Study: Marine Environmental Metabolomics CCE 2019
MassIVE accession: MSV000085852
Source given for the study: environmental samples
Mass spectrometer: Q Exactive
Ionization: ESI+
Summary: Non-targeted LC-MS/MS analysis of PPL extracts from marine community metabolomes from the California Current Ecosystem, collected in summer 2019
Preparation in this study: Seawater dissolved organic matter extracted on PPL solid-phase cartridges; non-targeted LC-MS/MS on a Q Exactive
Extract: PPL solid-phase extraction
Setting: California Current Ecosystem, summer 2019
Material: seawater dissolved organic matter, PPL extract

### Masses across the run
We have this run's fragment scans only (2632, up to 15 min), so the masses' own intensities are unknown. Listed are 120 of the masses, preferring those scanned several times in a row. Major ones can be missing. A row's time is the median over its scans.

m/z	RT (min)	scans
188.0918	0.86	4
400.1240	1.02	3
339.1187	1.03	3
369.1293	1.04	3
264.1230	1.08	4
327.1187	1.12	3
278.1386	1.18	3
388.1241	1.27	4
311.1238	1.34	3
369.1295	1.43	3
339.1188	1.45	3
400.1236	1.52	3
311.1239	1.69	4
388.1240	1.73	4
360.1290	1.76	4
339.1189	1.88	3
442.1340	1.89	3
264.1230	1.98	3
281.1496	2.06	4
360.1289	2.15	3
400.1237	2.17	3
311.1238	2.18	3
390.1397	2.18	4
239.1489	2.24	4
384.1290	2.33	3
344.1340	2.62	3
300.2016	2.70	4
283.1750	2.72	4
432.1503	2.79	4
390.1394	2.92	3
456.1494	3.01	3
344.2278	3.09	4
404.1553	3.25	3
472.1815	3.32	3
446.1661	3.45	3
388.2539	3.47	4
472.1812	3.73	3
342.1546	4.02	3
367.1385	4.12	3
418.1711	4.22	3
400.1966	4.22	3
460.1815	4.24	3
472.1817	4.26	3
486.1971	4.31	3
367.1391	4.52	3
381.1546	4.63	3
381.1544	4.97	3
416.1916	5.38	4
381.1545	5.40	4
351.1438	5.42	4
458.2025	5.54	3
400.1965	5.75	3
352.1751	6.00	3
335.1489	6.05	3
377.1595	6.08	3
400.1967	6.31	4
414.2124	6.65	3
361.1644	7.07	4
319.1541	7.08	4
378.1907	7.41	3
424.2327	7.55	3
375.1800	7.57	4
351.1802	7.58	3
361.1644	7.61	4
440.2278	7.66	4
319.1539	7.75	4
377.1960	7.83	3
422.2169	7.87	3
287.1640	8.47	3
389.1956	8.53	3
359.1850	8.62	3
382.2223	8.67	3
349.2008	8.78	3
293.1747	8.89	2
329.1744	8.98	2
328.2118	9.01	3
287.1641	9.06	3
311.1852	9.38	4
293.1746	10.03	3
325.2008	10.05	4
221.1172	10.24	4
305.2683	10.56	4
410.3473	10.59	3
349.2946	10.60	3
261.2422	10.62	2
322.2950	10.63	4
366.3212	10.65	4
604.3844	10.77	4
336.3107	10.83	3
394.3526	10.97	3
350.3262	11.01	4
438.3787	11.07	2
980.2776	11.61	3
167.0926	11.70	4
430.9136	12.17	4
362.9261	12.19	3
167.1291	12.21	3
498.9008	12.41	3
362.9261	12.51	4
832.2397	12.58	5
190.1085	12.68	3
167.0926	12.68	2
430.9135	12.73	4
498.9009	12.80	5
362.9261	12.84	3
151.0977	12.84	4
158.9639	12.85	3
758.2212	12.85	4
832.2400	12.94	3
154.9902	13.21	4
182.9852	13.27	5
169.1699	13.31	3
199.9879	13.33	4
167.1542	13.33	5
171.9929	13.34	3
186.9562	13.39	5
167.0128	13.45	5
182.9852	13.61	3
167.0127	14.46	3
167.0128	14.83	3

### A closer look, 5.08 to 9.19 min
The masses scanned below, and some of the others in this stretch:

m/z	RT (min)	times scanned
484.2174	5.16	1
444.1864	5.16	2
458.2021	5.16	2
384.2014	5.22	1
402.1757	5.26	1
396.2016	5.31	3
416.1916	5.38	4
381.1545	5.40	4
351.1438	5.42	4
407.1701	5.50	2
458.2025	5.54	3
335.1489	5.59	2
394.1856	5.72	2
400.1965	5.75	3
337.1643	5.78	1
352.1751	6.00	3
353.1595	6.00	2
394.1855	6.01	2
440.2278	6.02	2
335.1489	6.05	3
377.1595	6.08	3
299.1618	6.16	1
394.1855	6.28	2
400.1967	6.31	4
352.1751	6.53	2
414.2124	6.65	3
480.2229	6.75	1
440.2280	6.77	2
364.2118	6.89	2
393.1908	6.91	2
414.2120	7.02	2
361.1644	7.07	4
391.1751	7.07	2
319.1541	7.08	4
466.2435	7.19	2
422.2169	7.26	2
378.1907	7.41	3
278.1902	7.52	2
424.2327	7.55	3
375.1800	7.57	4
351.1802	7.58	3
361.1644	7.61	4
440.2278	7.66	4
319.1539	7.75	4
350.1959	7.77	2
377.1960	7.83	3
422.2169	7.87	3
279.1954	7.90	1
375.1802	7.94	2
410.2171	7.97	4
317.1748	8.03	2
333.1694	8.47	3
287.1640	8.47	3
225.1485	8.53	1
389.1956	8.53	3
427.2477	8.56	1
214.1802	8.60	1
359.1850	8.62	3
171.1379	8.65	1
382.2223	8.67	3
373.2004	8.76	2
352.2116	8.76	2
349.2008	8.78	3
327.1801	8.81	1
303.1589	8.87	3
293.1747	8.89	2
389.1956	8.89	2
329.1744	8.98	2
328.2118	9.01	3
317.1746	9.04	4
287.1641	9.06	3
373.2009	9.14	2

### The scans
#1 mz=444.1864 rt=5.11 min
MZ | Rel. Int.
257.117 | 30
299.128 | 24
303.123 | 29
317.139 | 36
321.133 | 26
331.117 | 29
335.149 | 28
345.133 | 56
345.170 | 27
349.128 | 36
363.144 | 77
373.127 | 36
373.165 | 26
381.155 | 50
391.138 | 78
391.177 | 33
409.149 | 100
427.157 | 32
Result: Ion C20H30NO10+, likely [M+NH4]+ of C20H26O10; structure open.

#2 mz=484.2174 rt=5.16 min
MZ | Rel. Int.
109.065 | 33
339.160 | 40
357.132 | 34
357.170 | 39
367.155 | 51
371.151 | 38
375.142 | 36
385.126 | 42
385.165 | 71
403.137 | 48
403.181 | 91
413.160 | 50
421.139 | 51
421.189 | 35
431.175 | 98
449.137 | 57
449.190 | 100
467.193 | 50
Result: The ion is C23H34NO10+.

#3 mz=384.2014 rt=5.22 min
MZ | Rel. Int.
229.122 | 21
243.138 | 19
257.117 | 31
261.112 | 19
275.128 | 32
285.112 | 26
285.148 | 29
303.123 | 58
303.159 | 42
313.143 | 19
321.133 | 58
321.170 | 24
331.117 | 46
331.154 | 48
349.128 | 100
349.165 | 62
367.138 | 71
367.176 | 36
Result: Precursor loses NH3 to 367.176, H2O + NH3 to 349.165. Fragment formulas: 349.165 C19H25O6+, 331.154 C19H23O5+, 321.133 C17H21O6+, 303.123 C17H19O5+. Ion C19H30NO7+, likely [M+NH4]+ of C19H26O7; structure open. Confidence 0.99.

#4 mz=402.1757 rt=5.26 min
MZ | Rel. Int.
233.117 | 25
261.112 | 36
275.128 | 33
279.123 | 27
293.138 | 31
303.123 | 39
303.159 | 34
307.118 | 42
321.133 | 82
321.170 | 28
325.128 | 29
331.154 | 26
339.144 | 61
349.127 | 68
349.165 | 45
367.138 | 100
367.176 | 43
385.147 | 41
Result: Ion C18H28NO9+, likely [M+NH4]+ of C18H24O9; structure open. Confidence 0.96.

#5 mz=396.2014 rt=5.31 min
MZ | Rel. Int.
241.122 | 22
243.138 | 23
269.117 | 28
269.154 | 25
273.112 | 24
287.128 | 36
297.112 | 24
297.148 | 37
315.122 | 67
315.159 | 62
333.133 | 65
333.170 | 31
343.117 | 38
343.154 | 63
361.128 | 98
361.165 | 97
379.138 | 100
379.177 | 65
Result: Precursor loses NH3 to 379.177, H2O + NH3 to 361.165. Ion C20H30NO7+, likely [M+NH4]+ of C20H26O7; structure open. Confidence 0.99.

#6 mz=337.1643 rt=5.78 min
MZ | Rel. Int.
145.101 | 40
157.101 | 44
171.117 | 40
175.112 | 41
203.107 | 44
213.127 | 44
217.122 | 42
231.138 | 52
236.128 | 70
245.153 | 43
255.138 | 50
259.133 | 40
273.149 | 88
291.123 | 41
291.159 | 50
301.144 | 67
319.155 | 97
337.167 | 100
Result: Precursor loses H2O to 319.155, 2 H2O to 301.144, CH2O2 to 291.159, CH2O2 + H2O to 273.149. Fragments with one fitting formula: 171.117 C13H15+, 157.101 C12H13+, 145.101 C11H13+.

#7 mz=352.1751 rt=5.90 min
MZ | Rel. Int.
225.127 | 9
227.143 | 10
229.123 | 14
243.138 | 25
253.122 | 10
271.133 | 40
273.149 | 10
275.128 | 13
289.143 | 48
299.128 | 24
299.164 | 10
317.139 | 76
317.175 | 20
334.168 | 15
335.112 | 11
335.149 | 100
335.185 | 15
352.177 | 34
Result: Precursor loses NH3 to 335.149, H2O + NH3 to 317.139. Ion C18H26NO6+, likely [M+NH4]+ of C18H22O6; structure open.

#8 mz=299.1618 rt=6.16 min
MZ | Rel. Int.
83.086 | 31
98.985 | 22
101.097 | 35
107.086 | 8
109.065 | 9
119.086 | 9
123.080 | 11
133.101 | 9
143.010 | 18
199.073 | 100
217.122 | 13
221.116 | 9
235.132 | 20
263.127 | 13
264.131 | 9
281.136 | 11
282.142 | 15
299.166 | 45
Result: Assigned product ions: 199.073 C6H16O5P+, 101.097 C6H13O+, 83.086 C6H11+. Tentatively Bis(2-butoxyethyl) hydrogen phosphate, CCCCOCCOP(=O)(O)OCCOCCCC (C12H27O6P, [M+H]+). Confidence 0.59. Likely class: Organic phosphoric acids and derivatives.
Structure candidates for C12H27O6P [M+H]+, most likely first: Bis(2-butoxyethyl) hydrogen phosphate, CCCCOCCOP(=O)(O)OCCOCCCC: 0.59; not listed: 0.41

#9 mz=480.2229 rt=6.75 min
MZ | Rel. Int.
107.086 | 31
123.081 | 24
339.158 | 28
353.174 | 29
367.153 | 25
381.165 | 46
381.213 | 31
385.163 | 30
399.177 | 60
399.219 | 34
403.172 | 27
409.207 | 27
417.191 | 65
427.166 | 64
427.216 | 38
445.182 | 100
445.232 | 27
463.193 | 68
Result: Tentative composition C24H34NO9+. This ion alone may not settle the call.

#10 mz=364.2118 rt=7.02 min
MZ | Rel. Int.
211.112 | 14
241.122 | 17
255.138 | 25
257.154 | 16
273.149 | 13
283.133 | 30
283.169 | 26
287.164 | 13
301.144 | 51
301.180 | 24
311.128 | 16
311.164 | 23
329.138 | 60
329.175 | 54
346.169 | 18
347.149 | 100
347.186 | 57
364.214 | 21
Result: Precursor loses NH3 to 347.186, H2O + NH3 to 329.175, C3H9NO2 to 273.149. Ion C20H30NO5+, likely [M+NH4]+ of C20H26O5; structure open. Confidence 0.96.

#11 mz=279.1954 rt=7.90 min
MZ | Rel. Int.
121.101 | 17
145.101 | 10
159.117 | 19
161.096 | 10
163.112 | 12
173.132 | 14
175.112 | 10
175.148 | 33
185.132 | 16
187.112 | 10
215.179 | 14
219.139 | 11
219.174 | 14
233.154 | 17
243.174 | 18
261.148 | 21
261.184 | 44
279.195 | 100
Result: Precursor loses 2 H2O to 243.174, C2H6O to 233.154, C2H4O2 to 219.174, CH2O2 + H2O to 215.179. Fragments: 243.174 C17H23O+, 233.154 C15H21O2+, 175.148 C13H19+, 159.117 C12H15+. The ion is C17H27O3+. Confidence 1.00.

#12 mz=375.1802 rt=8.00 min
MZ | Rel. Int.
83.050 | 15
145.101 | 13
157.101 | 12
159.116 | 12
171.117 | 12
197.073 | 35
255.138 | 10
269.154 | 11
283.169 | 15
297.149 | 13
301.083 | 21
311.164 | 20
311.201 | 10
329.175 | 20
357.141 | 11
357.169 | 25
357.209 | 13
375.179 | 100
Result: Precursor loses CH2O2 to 329.175, CH2O2 + H2O to 311.164. Fragments with one fitting formula: 171.117 C13H15+, 157.101 C12H13+, 145.101 C11H13+, 83.050 C5H7O+.

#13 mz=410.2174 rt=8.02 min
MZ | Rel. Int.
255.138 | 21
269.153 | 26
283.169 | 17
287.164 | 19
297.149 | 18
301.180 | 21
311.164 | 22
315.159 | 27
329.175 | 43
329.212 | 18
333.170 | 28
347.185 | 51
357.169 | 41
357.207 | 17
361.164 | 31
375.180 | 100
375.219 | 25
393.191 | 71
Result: Precursor loses NH3 to 393.191. Ion C21H32NO7+, likely [M+NH4]+ of C21H28O7; structure open. Confidence 0.97.

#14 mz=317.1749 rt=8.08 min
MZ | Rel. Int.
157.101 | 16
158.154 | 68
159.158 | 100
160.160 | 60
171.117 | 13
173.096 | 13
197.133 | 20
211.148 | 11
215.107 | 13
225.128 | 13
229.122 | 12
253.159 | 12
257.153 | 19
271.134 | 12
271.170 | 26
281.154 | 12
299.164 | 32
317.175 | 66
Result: Precursor loses H2O to 299.164, 2 H2O to 281.154, CH2O2 to 271.170, C6H10O4 to 171.117. Ion C19H25O4+, likely [M+H]+ of C19H24O4; structure open. Confidence 0.71.
Structure candidates for C19H24O4 [M+H]+, most likely first: CC1=C2C=C3CCC4C(C)(C)OC(=O)CC4(C)C3CC2OC1=O: 0.04; gibberellin A9, C=C1CC23CC1CCC2C12CCCC(C)(C(=O)O1)C2C3C(=O)O: 0.03; CC12CCC3C(CC(=O)C4=CC(=O)CCC43C)C1CC(=O)OC2: 0.03; not listed: 0.90

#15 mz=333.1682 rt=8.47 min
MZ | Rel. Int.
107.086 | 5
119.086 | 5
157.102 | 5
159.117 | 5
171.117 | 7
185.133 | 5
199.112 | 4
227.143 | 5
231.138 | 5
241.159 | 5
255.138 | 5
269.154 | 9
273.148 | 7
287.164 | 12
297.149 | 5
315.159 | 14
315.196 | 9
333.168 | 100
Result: Precursor loses H2O to 315.159, CH2O2 to 287.164, CH2O2 + H2O to 269.154, C6H10O5 to 171.117. Fragments with one fitting formula: 159.117 C12H15+, 157.102 C12H13+, 119.086 C9H11+, 107.086 C8H11+.

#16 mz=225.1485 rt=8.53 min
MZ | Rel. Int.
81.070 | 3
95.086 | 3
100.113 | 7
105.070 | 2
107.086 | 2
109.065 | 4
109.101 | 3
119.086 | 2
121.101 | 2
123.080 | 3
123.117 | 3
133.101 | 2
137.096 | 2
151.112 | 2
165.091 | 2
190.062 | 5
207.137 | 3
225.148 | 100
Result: Precursor loses H2O to 207.137. Fragments: 109.101 C8H13+, 109.065 C7H9O+. Ion C13H21O3+, likely [M+H]+ of C13H20O3; structure open. Confidence 0.84.
Structure candidates for C13H20O3 [M+H]+, most likely first: Methyl jasmonate, CCC=CCC1C(=O)CCC1CC(=O)OC: 0.13; not listed: 0.87

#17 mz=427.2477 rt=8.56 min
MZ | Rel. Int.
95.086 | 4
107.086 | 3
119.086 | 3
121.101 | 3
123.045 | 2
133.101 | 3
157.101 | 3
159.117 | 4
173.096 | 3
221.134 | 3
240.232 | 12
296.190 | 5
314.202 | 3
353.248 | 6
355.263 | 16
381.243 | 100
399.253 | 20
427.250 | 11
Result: Precursor loses CO to 399.253, CH2O2 to 381.243. Tentative composition C26H35O5+. A better scan would help confirm this. Confidence 0.87.

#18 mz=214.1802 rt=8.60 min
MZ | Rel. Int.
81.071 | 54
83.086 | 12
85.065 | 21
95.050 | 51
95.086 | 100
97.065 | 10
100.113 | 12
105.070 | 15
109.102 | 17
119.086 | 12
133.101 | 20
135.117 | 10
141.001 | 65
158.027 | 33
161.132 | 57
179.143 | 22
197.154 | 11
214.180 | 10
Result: Precursor loses NH3 to 197.154, H2O + NH3 to 179.143. Ion C12H24NO2+, likely [M+H]+ of C12H23NO2; structure open. Confidence 0.84.

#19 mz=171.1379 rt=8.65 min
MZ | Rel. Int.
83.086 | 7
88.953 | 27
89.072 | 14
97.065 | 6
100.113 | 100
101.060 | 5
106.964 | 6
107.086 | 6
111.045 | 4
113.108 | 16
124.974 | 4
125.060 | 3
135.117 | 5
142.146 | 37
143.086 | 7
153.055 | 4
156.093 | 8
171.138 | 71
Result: Ion C10H19O2+, likely [M+H]+ of C10H18O2; structure open. Much of the strong signal is not assigned to this ion.

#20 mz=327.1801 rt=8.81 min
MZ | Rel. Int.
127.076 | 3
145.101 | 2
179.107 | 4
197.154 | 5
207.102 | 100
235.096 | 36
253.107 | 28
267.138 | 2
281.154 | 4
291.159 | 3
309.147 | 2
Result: Ion C17H27O6+, likely [M+H]+ of C17H26O6; structure open. Confidence 0.84.

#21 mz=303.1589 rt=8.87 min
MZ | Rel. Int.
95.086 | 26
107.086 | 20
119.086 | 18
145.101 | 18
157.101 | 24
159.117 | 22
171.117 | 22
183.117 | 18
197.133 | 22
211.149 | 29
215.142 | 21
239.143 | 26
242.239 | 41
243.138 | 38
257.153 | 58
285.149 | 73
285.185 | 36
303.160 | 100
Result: The ion is C18H23O4+. Confidence 0.96.

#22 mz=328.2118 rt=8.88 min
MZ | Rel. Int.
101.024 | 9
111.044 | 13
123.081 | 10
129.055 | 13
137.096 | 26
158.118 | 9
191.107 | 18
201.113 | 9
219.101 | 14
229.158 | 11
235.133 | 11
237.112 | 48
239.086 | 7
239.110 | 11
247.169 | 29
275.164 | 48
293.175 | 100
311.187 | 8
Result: Ion C17H30NO5+, likely [M+NH4]+ of C17H26O5; structure open. Confidence 0.98.

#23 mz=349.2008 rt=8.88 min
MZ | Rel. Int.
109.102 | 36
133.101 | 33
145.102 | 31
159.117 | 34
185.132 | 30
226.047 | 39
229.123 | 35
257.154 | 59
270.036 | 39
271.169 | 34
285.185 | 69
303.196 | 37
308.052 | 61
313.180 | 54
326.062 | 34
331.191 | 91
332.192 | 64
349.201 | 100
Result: Fragments: 331.191 C20H27O4+, 285.185 C19H25O2+, 257.154 C17H21O2+. The ion is C20H29O5+. Confidence 0.99.

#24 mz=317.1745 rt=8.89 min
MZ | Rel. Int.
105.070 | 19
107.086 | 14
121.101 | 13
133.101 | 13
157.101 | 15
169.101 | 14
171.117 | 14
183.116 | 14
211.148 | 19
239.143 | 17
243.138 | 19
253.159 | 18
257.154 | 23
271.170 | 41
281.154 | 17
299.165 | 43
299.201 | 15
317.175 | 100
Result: The ion is C19H25O4+. Confidence 1.00.

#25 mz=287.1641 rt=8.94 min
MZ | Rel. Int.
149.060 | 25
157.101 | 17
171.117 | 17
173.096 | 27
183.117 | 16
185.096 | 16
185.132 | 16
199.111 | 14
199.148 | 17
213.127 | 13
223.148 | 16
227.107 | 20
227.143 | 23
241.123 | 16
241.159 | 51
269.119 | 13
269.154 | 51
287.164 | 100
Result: Peaks explained: 269.154 C18H21O2+, 241.159 C17H21O+, 227.143 C16H19O+, 227.107 C15H15O2+, 173.096 C12H13O+, 149.060 C9H9O2+. The ion is C18H23O3+. Confidence 1.00.

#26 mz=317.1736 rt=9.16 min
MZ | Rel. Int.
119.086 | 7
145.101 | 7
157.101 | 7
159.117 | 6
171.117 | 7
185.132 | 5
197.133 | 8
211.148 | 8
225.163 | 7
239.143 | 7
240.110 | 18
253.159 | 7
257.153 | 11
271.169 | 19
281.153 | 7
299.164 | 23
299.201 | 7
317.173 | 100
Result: Precursor loses H2O to 299.164, CH2O2 to 271.169, C2H4O2 to 257.153, C6H10O4 to 171.117. Fragments with one fitting formula: 171.117 C13H15+, 159.117 C12H15+, 157.101 C12H13+, 145.101 C11H13+, 119.086 C9H11+.

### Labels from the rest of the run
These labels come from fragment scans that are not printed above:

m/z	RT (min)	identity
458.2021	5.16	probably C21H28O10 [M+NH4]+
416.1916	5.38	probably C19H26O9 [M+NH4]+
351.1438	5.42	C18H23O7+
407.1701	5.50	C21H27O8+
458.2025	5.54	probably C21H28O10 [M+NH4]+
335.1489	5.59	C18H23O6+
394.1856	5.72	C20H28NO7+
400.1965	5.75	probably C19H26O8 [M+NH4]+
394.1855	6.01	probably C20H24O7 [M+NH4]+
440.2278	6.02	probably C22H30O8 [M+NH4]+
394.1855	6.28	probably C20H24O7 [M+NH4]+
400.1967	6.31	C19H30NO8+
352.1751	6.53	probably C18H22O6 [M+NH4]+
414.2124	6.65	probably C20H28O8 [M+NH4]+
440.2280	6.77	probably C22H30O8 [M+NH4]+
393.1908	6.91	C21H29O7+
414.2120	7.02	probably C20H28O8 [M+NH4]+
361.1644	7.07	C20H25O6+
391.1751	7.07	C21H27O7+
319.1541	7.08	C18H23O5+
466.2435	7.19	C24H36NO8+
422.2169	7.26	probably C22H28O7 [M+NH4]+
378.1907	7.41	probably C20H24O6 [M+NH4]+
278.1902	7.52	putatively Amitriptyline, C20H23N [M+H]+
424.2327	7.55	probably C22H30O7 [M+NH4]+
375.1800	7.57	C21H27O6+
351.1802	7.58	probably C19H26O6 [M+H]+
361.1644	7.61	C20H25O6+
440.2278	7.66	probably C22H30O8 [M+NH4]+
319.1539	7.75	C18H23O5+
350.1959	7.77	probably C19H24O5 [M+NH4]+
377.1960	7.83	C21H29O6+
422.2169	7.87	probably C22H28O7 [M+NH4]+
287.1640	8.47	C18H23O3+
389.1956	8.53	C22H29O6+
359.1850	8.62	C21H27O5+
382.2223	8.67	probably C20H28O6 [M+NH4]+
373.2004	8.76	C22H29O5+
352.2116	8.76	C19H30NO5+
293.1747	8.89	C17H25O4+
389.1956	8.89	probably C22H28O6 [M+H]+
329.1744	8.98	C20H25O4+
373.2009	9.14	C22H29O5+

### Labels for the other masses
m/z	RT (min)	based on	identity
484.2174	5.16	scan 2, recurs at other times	probably C23H34NO10+ (perhaps background, or a peak's tail)
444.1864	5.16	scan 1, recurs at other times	probably C20H26O10 [M+NH4]+ (perhaps background, or a peak's tail)
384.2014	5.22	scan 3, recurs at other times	probably C19H26O7 [M+NH4]+ (perhaps background, or a peak's tail)
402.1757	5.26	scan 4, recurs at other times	probably C18H24O9 [M+NH4]+ (perhaps background, or a peak's tail)
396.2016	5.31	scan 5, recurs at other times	probably C20H26O7 [M+NH4]+ (perhaps background, or a peak's tail)
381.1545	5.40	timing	probably [M+H-H2O]+ of the molecule that gives 416.1916 (C19H26O9)
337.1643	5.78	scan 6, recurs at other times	no label (perhaps background, or a peak's tail)
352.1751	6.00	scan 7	probably C18H22O6 [M+NH4]+
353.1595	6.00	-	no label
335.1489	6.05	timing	probably [M+H]+ of the molecule that gives 352.1751 (C18H22O6)
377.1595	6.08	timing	probably [M+H]+ of the molecule that gives 394.1855 (C20H24O7)
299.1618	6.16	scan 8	tentatively Bis(2-butoxyethyl) hydrogen phosphate, C12H27O6P [M+H]+, usually a lab contaminant
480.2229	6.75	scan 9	tentatively C24H34NO9+
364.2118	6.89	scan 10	probably C20H26O5 [M+NH4]+
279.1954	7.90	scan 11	C17H27O3+
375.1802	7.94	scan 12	no label
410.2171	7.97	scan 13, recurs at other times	probably C21H28O7 [M+NH4]+ (perhaps background, or a peak's tail)
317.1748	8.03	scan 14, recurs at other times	probably C19H24O4 [M+H]+ (perhaps background, or a peak's tail)
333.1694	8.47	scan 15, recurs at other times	no label (perhaps background, or a peak's tail)
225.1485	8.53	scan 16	probably C13H20O3 [M+H]+
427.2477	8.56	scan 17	tentatively C26H35O5+
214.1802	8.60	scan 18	probably C12H23NO2 [M+H]+
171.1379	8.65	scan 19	probably C10H18O2 [M+H]+ (the spectrum may be mixed)
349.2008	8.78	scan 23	C20H29O5+
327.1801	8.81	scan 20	probably C17H26O6 [M+H]+
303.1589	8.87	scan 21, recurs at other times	C18H23O4+ (perhaps background, or a peak's tail)
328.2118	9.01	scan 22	probably C17H26O5 [M+NH4]+
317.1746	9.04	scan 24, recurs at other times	C19H25O4+ (perhaps background, or a peak's tail)
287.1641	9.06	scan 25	C18H23O3+

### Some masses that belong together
- At 5.38 min, 2 masses probably come from one molecule, C19H26O9: 416.1916 [M+NH4]+ and 381.1545 [M+H-H2O]+.
- At 6.00 min, 2 masses probably come from one molecule, C18H22O6: 352.1751 [M+NH4]+ and 335.1489 [M+H]+.
- At 6.01 min, 2 masses probably come from one molecule, C20H24O7: 394.1855 [M+NH4]+ and 377.1595 [M+H]+.